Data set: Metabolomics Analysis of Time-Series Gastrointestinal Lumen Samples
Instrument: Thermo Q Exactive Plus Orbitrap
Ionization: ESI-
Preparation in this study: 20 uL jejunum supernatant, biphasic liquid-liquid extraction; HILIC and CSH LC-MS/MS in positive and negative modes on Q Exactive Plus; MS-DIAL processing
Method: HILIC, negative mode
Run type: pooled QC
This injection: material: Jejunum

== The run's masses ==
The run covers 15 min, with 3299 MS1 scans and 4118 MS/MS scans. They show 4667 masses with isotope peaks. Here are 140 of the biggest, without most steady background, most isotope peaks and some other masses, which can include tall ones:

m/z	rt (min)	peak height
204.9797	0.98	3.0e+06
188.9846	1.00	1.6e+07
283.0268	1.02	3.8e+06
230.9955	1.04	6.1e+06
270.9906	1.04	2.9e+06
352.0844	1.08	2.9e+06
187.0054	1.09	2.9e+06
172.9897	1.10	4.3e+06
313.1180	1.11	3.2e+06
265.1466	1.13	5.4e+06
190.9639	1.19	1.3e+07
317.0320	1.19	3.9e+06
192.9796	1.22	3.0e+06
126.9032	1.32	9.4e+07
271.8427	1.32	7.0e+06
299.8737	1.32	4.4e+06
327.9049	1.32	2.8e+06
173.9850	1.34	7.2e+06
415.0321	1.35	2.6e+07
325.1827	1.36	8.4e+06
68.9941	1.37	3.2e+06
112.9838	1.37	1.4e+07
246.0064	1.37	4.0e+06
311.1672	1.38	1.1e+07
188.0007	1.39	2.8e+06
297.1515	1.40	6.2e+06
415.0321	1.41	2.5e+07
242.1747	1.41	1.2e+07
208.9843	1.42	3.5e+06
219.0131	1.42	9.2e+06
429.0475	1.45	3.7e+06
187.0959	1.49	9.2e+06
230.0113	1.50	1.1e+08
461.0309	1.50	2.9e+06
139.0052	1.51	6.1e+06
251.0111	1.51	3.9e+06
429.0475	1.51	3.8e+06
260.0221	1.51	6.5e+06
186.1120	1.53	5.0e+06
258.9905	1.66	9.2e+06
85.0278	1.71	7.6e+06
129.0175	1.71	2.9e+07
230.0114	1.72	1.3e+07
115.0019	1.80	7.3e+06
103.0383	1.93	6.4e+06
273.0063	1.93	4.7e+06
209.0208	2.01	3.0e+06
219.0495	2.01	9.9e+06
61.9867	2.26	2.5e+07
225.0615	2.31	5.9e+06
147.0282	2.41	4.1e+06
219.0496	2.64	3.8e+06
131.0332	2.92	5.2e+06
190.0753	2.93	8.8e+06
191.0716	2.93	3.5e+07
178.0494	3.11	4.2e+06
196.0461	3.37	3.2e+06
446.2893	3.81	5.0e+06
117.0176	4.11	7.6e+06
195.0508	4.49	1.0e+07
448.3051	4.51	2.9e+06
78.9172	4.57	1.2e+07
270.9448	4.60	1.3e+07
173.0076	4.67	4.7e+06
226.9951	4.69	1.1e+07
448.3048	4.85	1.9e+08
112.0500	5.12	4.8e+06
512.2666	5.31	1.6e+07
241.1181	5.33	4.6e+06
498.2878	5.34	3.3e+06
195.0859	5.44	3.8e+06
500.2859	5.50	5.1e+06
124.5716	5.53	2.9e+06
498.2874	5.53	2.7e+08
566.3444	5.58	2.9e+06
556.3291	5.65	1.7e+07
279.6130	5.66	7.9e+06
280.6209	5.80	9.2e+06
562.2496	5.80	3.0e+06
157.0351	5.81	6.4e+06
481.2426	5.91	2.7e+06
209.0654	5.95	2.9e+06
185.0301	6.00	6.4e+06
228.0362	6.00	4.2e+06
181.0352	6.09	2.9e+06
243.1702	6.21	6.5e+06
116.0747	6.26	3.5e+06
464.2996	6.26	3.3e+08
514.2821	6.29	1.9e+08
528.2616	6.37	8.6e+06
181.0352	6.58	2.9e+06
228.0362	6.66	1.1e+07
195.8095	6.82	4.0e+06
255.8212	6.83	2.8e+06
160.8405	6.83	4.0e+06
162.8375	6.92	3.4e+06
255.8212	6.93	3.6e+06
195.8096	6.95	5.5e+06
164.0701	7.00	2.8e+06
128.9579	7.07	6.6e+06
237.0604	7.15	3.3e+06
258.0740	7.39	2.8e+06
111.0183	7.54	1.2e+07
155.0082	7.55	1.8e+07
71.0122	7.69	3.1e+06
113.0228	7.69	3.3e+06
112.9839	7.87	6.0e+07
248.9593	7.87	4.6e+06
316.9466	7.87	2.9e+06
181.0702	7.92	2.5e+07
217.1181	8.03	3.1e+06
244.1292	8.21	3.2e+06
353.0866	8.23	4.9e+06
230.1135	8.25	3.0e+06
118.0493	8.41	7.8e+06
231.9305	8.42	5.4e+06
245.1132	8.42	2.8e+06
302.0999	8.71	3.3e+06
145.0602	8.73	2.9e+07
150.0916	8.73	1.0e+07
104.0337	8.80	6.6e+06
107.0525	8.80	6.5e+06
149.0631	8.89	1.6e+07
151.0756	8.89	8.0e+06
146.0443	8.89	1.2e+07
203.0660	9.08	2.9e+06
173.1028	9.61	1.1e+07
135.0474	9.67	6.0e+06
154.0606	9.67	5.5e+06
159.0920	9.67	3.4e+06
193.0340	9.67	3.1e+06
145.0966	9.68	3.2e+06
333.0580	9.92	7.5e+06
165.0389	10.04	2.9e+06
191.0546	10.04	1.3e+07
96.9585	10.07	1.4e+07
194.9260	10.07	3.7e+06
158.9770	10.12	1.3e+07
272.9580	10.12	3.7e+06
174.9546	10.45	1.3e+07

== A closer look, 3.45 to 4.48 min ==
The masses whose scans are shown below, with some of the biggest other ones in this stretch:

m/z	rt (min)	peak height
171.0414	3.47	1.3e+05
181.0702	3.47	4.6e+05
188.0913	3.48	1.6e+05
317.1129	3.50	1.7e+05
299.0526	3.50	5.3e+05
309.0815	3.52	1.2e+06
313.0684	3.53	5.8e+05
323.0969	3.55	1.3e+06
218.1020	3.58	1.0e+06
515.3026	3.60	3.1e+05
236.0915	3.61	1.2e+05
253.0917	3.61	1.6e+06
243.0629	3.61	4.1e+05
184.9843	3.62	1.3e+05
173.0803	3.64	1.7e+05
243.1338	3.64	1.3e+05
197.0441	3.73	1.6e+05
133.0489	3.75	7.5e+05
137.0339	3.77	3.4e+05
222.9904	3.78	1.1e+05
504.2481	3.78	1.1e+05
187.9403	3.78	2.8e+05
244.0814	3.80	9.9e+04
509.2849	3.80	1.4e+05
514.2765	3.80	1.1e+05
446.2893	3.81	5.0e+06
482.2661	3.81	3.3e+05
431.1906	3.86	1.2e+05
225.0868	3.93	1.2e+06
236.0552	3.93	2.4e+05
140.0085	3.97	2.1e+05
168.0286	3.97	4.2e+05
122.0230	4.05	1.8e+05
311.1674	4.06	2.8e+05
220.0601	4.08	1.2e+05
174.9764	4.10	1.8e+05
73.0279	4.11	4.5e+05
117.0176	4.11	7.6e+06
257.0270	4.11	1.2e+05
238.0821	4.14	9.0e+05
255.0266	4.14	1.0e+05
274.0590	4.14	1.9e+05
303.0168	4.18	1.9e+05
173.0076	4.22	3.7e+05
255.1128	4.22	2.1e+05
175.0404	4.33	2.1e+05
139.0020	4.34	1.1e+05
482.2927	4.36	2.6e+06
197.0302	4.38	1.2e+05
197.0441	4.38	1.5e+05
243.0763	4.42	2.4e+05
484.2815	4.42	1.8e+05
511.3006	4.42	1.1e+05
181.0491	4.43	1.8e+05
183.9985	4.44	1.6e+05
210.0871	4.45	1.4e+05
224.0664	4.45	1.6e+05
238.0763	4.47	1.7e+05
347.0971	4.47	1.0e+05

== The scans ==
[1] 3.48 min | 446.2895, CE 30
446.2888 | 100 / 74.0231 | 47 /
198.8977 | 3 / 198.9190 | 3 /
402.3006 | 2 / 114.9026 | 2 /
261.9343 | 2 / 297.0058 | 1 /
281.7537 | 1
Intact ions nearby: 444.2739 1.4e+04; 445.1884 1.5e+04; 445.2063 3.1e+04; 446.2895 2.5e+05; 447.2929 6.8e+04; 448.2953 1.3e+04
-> C26H40NO5-; most likely C26H41NO5 as [M-H]-. No structure assigned. This scan alone may not settle the call.
Fragment ions: 74.0231 C2H4NO2-; 446.2888 precursor

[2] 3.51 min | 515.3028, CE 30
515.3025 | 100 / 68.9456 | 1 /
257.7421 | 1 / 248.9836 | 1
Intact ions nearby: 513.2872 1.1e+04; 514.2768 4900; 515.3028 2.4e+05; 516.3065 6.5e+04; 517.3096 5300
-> The ion is C27H47O7S-. This scan alone may not settle the call.

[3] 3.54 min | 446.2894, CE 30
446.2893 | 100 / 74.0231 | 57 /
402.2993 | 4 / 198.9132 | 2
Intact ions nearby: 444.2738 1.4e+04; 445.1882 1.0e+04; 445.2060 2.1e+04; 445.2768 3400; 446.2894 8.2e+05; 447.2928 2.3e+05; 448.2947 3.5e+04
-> C26H40NO5-; most likely C26H41NO5 as [M-H]-. No structure assigned. Class: Steroids and steroid derivatives.
Fragment ions: 74.0231 C2H4NO2-; 402.2993 C25H40NO3- (loss of CO2); 446.2893 precursor

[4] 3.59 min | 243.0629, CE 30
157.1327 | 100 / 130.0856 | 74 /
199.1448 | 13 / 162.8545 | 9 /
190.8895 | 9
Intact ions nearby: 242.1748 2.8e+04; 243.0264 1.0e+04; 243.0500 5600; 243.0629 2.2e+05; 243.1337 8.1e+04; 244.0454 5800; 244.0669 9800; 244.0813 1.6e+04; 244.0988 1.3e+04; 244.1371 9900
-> Ion formula probably C8H16ClO6-. Another ion of the same compound would help confirm this.

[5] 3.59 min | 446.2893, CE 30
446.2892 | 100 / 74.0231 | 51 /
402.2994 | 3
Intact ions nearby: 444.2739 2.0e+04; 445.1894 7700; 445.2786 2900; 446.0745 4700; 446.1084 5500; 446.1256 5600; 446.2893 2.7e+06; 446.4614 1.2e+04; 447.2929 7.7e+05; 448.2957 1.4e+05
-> Ion formula probably C26H40NO5-.
Fragment ions: 74.0231 C2H4NO2-; 402.2994 C25H40NO3- (loss of CO2); 446.2892 precursor
Structure candidates for C26H41NO5 [M-H]-, most likely first: 7-oxo-glycolithocholate, CC(CCC(=O)NCC(=O)O)C1CCC2C3C(=O)CC4CC(O)CCC4(C)C3CCC12C, p=21%; CC(CCC(=O)NCC(=O)O)C1CCC2C3CCC4CC(=O)CCC4(C)C3CC(O)C12C (in silico), p=4%; something else, p=75%

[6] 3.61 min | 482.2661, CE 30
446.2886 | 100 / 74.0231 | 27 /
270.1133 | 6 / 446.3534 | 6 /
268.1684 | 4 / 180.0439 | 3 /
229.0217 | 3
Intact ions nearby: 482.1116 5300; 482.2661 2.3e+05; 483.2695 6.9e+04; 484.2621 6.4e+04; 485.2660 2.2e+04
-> Elutes with scan 1, and the two masses fit one molecule, C26H41NO5, as [M-H]- there and [M+Cl]- here. The ion is then C26H41ClNO5-.
Fragment ions: 74.0231 C2H4NO2-; 446.2886 C26H40NO5- (loss of HCl)
Structure candidates for C26H41NO5 [M+Cl]-, most likely first: 7-oxo-glycolithocholate, CC(CCC(=O)NCC(=O)O)C1CCC2C3C(=O)CC4CC(O)CCC4(C)C3CCC12C, p=18%; something else, p=82%

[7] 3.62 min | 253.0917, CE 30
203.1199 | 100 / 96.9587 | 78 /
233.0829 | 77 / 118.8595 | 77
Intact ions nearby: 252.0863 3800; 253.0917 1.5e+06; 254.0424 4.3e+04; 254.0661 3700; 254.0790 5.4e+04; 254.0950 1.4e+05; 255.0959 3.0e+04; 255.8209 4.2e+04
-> Ion formula probably C9H17O8-. This scan alone may not settle the call.

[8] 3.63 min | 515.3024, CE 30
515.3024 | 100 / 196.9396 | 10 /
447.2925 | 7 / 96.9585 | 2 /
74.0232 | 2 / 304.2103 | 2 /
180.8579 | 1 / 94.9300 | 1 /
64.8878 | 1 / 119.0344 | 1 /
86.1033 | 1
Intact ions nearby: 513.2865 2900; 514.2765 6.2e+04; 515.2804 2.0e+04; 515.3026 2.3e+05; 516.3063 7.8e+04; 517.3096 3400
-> The ion is C27H47O7S-. This scan alone may not settle the call.

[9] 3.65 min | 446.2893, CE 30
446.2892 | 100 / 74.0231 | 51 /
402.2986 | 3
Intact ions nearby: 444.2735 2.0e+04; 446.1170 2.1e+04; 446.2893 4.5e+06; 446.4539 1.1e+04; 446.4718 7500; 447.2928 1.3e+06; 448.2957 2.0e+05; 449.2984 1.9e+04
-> Ion formula probably C26H40NO5-.
Fragment ions: 74.0231 C2H4NO2-; 402.2986 C25H40NO3- (loss of CO2); 446.2892 precursor
Structure candidates for C26H41NO5 [M-H]-, most likely first: 7-oxo-glycolithocholate, CC(CCC(=O)NCC(=O)O)C1CCC2C3C(=O)CC4CC(O)CCC4(C)C3CCC12C, p=21%; CC(CCC(=O)NCC(=O)O)C1CCC2C3CCC4CC(=O)CCC4(C)C3CC(O)C12C (in silico), p=4%; something else, p=75%

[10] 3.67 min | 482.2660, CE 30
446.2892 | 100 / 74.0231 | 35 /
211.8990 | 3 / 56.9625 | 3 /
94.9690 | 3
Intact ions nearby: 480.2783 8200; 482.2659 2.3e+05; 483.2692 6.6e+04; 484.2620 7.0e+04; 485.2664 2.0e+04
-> Comes out with scan 1, and the two masses fit one molecule, C26H41NO5, as [M-H]- there and [M+Cl]- here. That would make the ion C26H41ClNO5-.
Fragment ions: 74.0231 C2H4NO2-; 446.2892 C26H40NO5- (loss of HCl)

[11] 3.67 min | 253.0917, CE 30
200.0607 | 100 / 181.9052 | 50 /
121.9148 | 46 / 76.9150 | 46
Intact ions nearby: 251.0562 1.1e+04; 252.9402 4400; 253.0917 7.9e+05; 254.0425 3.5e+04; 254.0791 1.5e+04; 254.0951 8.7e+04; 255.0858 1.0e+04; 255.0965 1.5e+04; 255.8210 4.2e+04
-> Ion formula probably C9H17O8-. This scan alone may not settle the call. Some main peaks are unassigned, so the spectrum may be mixed.

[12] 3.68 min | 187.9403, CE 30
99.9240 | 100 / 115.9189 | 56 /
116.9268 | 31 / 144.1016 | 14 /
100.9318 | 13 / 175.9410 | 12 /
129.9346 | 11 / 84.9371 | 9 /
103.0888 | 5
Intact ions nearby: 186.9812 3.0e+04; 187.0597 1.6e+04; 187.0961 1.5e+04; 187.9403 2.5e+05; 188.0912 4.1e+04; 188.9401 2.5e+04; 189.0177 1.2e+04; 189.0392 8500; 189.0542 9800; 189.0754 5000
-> Likely inorganic or metal-containing ion.

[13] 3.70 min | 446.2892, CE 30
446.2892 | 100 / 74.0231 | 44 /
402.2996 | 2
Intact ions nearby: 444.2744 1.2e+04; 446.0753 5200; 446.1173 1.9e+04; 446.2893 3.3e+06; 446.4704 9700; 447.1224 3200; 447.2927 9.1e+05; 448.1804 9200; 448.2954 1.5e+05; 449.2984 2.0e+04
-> Ion formula probably C26H40NO5-.
Fragment ions: 74.0231 C2H4NO2-; 402.2996 C25H40NO3- (loss of CO2); 446.2892 precursor
Structure candidates for C26H41NO5 [M-H]-, most likely first: 7-oxo-glycolithocholate, CC(CCC(=O)NCC(=O)O)C1CCC2C3C(=O)CC4CC(O)CCC4(C)C3CCC12C, p=21%; CC(CCC(=O)NCC(=O)O)C1CCC2C3CCC4CC(=O)CCC4(C)C3CC(O)C12C (in silico), p=4%; something else, p=75%

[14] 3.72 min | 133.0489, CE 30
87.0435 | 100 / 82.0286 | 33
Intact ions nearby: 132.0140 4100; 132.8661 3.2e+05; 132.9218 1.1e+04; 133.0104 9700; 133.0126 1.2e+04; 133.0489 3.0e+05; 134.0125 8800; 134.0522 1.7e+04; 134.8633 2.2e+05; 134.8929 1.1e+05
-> Ion formula probably C5H9O4-. This scan alone may not settle the call. The spectrum may be mixed.
Fragment ions: 87.0435 C4H7O2- (loss of CH2O2)

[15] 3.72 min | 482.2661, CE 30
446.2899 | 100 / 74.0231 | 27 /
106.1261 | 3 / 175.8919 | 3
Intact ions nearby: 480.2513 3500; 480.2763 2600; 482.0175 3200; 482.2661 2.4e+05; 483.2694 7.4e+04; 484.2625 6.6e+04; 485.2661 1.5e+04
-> This mass peaks at the same time as that of scan 1, and together they fit one molecule, C26H41NO5, as [M-H]- there and [M+Cl]- here. That would make the ion C26H41ClNO5-.

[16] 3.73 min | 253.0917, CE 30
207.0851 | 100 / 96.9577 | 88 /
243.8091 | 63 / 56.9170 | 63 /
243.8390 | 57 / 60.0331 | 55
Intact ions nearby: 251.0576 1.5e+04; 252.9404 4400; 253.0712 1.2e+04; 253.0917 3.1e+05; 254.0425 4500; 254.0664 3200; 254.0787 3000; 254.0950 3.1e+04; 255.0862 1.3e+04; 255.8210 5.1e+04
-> Ion formula probably C9H17O8-. Some main peaks are unassigned, so the spectrum may be mixed.

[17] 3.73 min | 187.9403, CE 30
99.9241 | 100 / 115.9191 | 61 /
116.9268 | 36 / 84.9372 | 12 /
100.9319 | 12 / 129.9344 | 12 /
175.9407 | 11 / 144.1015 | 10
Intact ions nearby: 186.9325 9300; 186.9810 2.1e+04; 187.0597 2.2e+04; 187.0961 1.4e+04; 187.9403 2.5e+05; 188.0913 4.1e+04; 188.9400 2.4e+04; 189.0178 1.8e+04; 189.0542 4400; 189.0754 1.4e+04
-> Likely inorganic or metal-containing ion.

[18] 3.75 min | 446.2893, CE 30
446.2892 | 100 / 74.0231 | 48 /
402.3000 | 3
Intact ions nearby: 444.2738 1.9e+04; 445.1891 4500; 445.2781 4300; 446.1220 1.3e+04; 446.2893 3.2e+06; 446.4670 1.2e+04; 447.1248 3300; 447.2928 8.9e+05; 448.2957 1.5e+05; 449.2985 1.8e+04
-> Ion formula probably C26H40NO5-.
Fragment ions: 74.0231 C2H4NO2-; 402.3000 C25H40NO3- (loss of CO2); 446.2892 precursor
Structure candidates for C26H41NO5 [M-H]-, most likely first: 7-oxo-glycolithocholate, CC(CCC(=O)NCC(=O)O)C1CCC2C3C(=O)CC4CC(O)CCC4(C)C3CCC12C, p=21%; CC(CCC(=O)NCC(=O)O)C1CCC2C3CCC4CC(=O)CCC4(C)C3CC(O)C12C (in silico), p=4%; something else, p=75%

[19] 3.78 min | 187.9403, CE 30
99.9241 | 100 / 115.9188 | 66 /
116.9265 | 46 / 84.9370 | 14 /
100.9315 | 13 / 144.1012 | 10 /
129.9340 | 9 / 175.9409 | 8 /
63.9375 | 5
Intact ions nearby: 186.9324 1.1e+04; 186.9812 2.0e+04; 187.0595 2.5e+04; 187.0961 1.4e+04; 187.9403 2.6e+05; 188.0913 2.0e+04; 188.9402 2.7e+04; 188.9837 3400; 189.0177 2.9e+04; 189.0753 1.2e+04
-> Likely inorganic or metal-containing ion.

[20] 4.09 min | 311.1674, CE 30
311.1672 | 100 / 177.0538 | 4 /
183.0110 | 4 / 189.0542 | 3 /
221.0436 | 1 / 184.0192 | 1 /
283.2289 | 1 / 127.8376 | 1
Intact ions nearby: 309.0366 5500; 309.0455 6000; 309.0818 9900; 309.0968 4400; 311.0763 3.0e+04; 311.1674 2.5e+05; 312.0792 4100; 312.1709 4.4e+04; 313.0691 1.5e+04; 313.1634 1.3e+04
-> The ion is C17H27O3S-. Class: Benzene and substituted derivatives.
Fragment ions: 177.0538 C10H9O3-; 183.0110 C8H7O3S-; 184.0192 C8H8O3S-•; 311.1672 precursor

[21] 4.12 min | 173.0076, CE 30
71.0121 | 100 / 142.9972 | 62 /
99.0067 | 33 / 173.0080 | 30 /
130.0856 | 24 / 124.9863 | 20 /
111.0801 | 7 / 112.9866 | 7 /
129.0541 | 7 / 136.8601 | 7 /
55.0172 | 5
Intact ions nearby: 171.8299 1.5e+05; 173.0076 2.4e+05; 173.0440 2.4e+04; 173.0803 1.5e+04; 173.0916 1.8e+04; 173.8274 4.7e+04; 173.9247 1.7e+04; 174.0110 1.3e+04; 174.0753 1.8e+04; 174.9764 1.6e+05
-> Formula C6H6O6, ion [M-H]-. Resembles Dehydroascorbic acid (C(O)(CO)C1OC(=O)C(=O)C1=O) but not peak for peak; possibly an isomer. Belongs to Organoheterocyclic compounds / Lactones.
Fragment ions: 55.0172 C3H3O-; 71.0121 C3H3O2-; 99.0067 C4H3O3- (loss of C2H2O3); 112.9866 C4HO4- (loss of C2H4O2); 142.9972 C5H3O5- (loss of CH2O); 173.0080 precursor

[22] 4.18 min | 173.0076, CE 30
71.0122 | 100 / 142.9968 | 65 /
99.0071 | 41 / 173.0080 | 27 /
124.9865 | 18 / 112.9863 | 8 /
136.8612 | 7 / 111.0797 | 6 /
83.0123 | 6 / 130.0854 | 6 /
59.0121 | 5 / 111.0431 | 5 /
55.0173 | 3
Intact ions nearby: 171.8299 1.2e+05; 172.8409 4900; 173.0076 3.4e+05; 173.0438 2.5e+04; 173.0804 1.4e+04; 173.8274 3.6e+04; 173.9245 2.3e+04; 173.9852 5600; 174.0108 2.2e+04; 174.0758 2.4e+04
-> C6H6O6, [M-H]-: Dehydroascorbic acid or an isomer (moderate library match). C1(=O)OC(C(O)CO)C(=O)C1=O. Compound class: Organoheterocyclic compounds > Lactones.
Fragment ions: 55.0173 C3H3O-; 59.0121 C2H3O2-; 71.0122 C3H3O2-; 83.0123 C4H3O2- (loss of C2H2O4); 99.0071 C4H3O3- (loss of C2H2O3); 112.9863 C4HO4- (loss of C2H4O2); 142.9968 C5H3O5- (loss of CH2O); 173.0080 precursor

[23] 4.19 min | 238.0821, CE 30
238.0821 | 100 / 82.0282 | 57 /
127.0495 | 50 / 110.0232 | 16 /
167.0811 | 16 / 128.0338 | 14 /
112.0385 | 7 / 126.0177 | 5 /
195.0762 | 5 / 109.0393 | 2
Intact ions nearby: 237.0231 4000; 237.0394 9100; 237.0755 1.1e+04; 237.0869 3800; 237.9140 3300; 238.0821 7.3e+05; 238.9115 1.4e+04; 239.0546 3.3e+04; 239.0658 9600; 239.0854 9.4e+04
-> The ion is C10H12N3O4-.
Fragment ions: 82.0282 C4H4NO-; 110.0232 C5H4NO2-; 112.0385 C5H6NO2-; 126.0177 C5H4NO3-; 127.0495 C5H7N2O2-; 128.0338 C5H6NO3-; 167.0811 C8H11N2O2- (loss of C2HNO2); 195.0762 C9H11N2O3- (loss of HNCO); 238.0821 precursor

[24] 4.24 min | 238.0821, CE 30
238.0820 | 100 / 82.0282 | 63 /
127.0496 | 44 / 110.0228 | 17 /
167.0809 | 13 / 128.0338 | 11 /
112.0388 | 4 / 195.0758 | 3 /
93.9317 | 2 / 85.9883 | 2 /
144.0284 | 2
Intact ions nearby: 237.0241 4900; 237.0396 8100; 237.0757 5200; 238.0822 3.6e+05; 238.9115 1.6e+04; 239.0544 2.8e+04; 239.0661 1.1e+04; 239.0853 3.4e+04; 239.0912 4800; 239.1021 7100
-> The ion is C10H12N3O4-.
Fragment ions: 82.0282 C4H4NO-; 110.0228 C5H4NO2-; 112.0388 C5H6NO2-; 127.0496 C5H7N2O2-; 128.0338 C5H6NO3-; 167.0809 C8H11N2O2- (loss of C2HNO2); 195.0758 C9H11N2O3- (loss of HNCO); 238.0820 precursor

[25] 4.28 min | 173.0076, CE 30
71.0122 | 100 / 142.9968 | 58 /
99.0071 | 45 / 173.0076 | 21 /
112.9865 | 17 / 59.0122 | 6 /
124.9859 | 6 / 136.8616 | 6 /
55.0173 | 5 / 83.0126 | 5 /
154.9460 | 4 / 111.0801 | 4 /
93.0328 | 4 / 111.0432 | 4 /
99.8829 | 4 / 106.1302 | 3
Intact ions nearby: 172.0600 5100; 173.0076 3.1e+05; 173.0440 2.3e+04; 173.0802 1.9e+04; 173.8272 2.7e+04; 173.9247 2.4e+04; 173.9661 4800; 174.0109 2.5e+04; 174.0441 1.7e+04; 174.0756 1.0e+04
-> C6H6O6, [M-H]-: Dehydroascorbic acid or an isomer (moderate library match). O=C1OC(C(O)CO)C(=O)C1=O. Compound class: Organoheterocyclic compounds > Lactones.
Fragment ions: 55.0173 C3H3O-; 59.0122 C2H3O2-; 71.0122 C3H3O2-; 83.0126 C4H3O2- (loss of C2H2O4); 99.0071 C4H3O3- (loss of C2H2O3); 112.9865 C4HO4- (loss of C2H4O2); 142.9968 C5H3O5- (loss of CH2O); 173.0076 precursor

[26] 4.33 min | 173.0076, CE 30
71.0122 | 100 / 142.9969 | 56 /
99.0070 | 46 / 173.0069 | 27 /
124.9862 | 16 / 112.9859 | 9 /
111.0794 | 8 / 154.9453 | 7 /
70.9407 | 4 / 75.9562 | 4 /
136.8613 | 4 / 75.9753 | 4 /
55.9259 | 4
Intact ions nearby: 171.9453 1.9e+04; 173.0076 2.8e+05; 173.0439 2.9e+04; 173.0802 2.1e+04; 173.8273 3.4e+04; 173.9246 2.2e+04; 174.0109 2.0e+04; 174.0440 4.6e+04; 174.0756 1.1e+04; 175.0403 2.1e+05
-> The ion is C6H5O6-.
Fragment ions: 71.0122 C3H3O2-; 99.0070 C4H3O3- (loss of C2H2O3); 112.9859 C4HO4- (loss of C2H4O2); 142.9969 C5H3O5- (loss of CH2O); 173.0069 precursor

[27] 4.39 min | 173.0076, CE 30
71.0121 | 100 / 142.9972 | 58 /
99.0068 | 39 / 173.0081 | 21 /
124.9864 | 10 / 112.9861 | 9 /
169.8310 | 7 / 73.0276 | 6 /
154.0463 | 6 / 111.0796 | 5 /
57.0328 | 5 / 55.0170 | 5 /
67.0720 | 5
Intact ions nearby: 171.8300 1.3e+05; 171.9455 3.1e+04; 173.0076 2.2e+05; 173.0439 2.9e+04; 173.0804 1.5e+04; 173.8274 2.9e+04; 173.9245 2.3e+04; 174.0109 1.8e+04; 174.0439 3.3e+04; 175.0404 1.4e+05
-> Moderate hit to Dehydroascorbic acid, O=C1OC(C(O)CO)C(=O)C1=O; C6H6O6 as [M-H]-. The formula is firmer than the structure.
Fragment ions: 57.0328 C3H5O-; 71.0121 C3H3O2-; 73.0276 C3H5O2- (loss of C3O4); 99.0068 C4H3O3- (loss of C2H2O3); 112.9861 C4HO4- (loss of C2H4O2); 142.9972 C5H3O5- (loss of CH2O); 173.0081 precursor

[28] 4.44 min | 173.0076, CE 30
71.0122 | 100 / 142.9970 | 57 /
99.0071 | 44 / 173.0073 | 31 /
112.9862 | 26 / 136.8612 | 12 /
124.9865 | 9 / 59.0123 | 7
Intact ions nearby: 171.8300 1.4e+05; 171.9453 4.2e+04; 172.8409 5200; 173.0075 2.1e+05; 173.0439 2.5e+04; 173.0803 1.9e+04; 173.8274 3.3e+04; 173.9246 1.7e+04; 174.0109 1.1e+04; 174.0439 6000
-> [M-H]-, C6H6O6, O=C1OC(C(O)CO)C(=O)C1=O, Dehydroascorbic acid [level 2]. Belongs to Organoheterocyclic compounds / Lactones.
Fragment ions: 59.0123 C2H3O2- acetate or sugar cross-ring ion; 71.0122 C3H3O2-; 99.0071 C4H3O3- (loss of C2H2O3); 112.9862 C4HO4- (loss of C2H4O2); 142.9970 C5H3O5- (loss of CH2O); 173.0073 precursor

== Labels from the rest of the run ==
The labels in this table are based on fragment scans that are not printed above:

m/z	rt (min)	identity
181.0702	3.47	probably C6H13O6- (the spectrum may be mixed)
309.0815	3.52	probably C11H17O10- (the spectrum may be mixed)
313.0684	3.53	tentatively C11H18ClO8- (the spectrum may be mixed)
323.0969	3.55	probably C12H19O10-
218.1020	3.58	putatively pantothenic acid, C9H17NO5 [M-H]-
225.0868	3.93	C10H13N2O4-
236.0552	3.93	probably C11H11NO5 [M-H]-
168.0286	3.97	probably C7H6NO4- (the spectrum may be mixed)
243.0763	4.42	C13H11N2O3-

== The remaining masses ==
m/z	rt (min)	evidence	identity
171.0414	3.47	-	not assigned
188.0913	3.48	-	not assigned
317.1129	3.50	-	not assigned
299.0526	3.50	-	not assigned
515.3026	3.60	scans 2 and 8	probably C27H47O7S-
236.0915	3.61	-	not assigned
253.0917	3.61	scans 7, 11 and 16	tentatively C9H17O8-
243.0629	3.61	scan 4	tentatively C8H16ClO6-
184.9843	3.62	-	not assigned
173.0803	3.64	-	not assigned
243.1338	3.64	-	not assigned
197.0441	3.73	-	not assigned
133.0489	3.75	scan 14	tentatively C5H9O4- (the spectrum may be mixed)
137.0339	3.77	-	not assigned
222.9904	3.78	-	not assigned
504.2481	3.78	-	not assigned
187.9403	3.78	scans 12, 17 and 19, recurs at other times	probably an inorganic or metal-containing ion (perhaps background, or a peak's tail)
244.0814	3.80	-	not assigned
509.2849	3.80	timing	probably [M+NO3]- of the molecule that gives 446.2893 (C26H41NO5)
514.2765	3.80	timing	probably [M-H+HCOONa]- of the molecule that gives 446.2893 (C26H41NO5)
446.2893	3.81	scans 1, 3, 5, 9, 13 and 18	probably C26H41NO5 [M-H]-
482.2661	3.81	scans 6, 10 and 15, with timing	probably [M+Cl]- of the molecule that gives 446.2893 (C26H41NO5)
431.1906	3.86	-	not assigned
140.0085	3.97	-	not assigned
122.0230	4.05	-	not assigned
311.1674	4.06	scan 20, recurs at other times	C17H27O3S- (perhaps background, or a peak's tail)
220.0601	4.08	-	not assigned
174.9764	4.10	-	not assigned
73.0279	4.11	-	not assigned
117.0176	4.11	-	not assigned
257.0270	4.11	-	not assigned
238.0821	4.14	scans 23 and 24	C10H12N3O4-
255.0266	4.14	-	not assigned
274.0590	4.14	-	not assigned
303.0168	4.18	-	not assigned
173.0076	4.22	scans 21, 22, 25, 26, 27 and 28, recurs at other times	putatively Dehydroascorbic acid, C6H6O6 [M-H]- (perhaps background, or a peak's tail)
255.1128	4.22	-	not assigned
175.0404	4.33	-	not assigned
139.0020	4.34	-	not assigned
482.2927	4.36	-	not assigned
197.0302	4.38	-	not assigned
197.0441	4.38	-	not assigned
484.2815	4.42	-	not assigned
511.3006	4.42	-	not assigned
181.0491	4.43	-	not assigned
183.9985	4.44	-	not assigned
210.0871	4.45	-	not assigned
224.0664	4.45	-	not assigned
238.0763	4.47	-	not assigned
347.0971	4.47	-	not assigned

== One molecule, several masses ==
- At 3.81 min, 4 masses probably come from one molecule, C26H41NO5: 446.2893 [M-H]-, 482.2661 [M+Cl]-, 509.2849 [M+NO3]- and 514.2765 [M-H+HCOONa]-.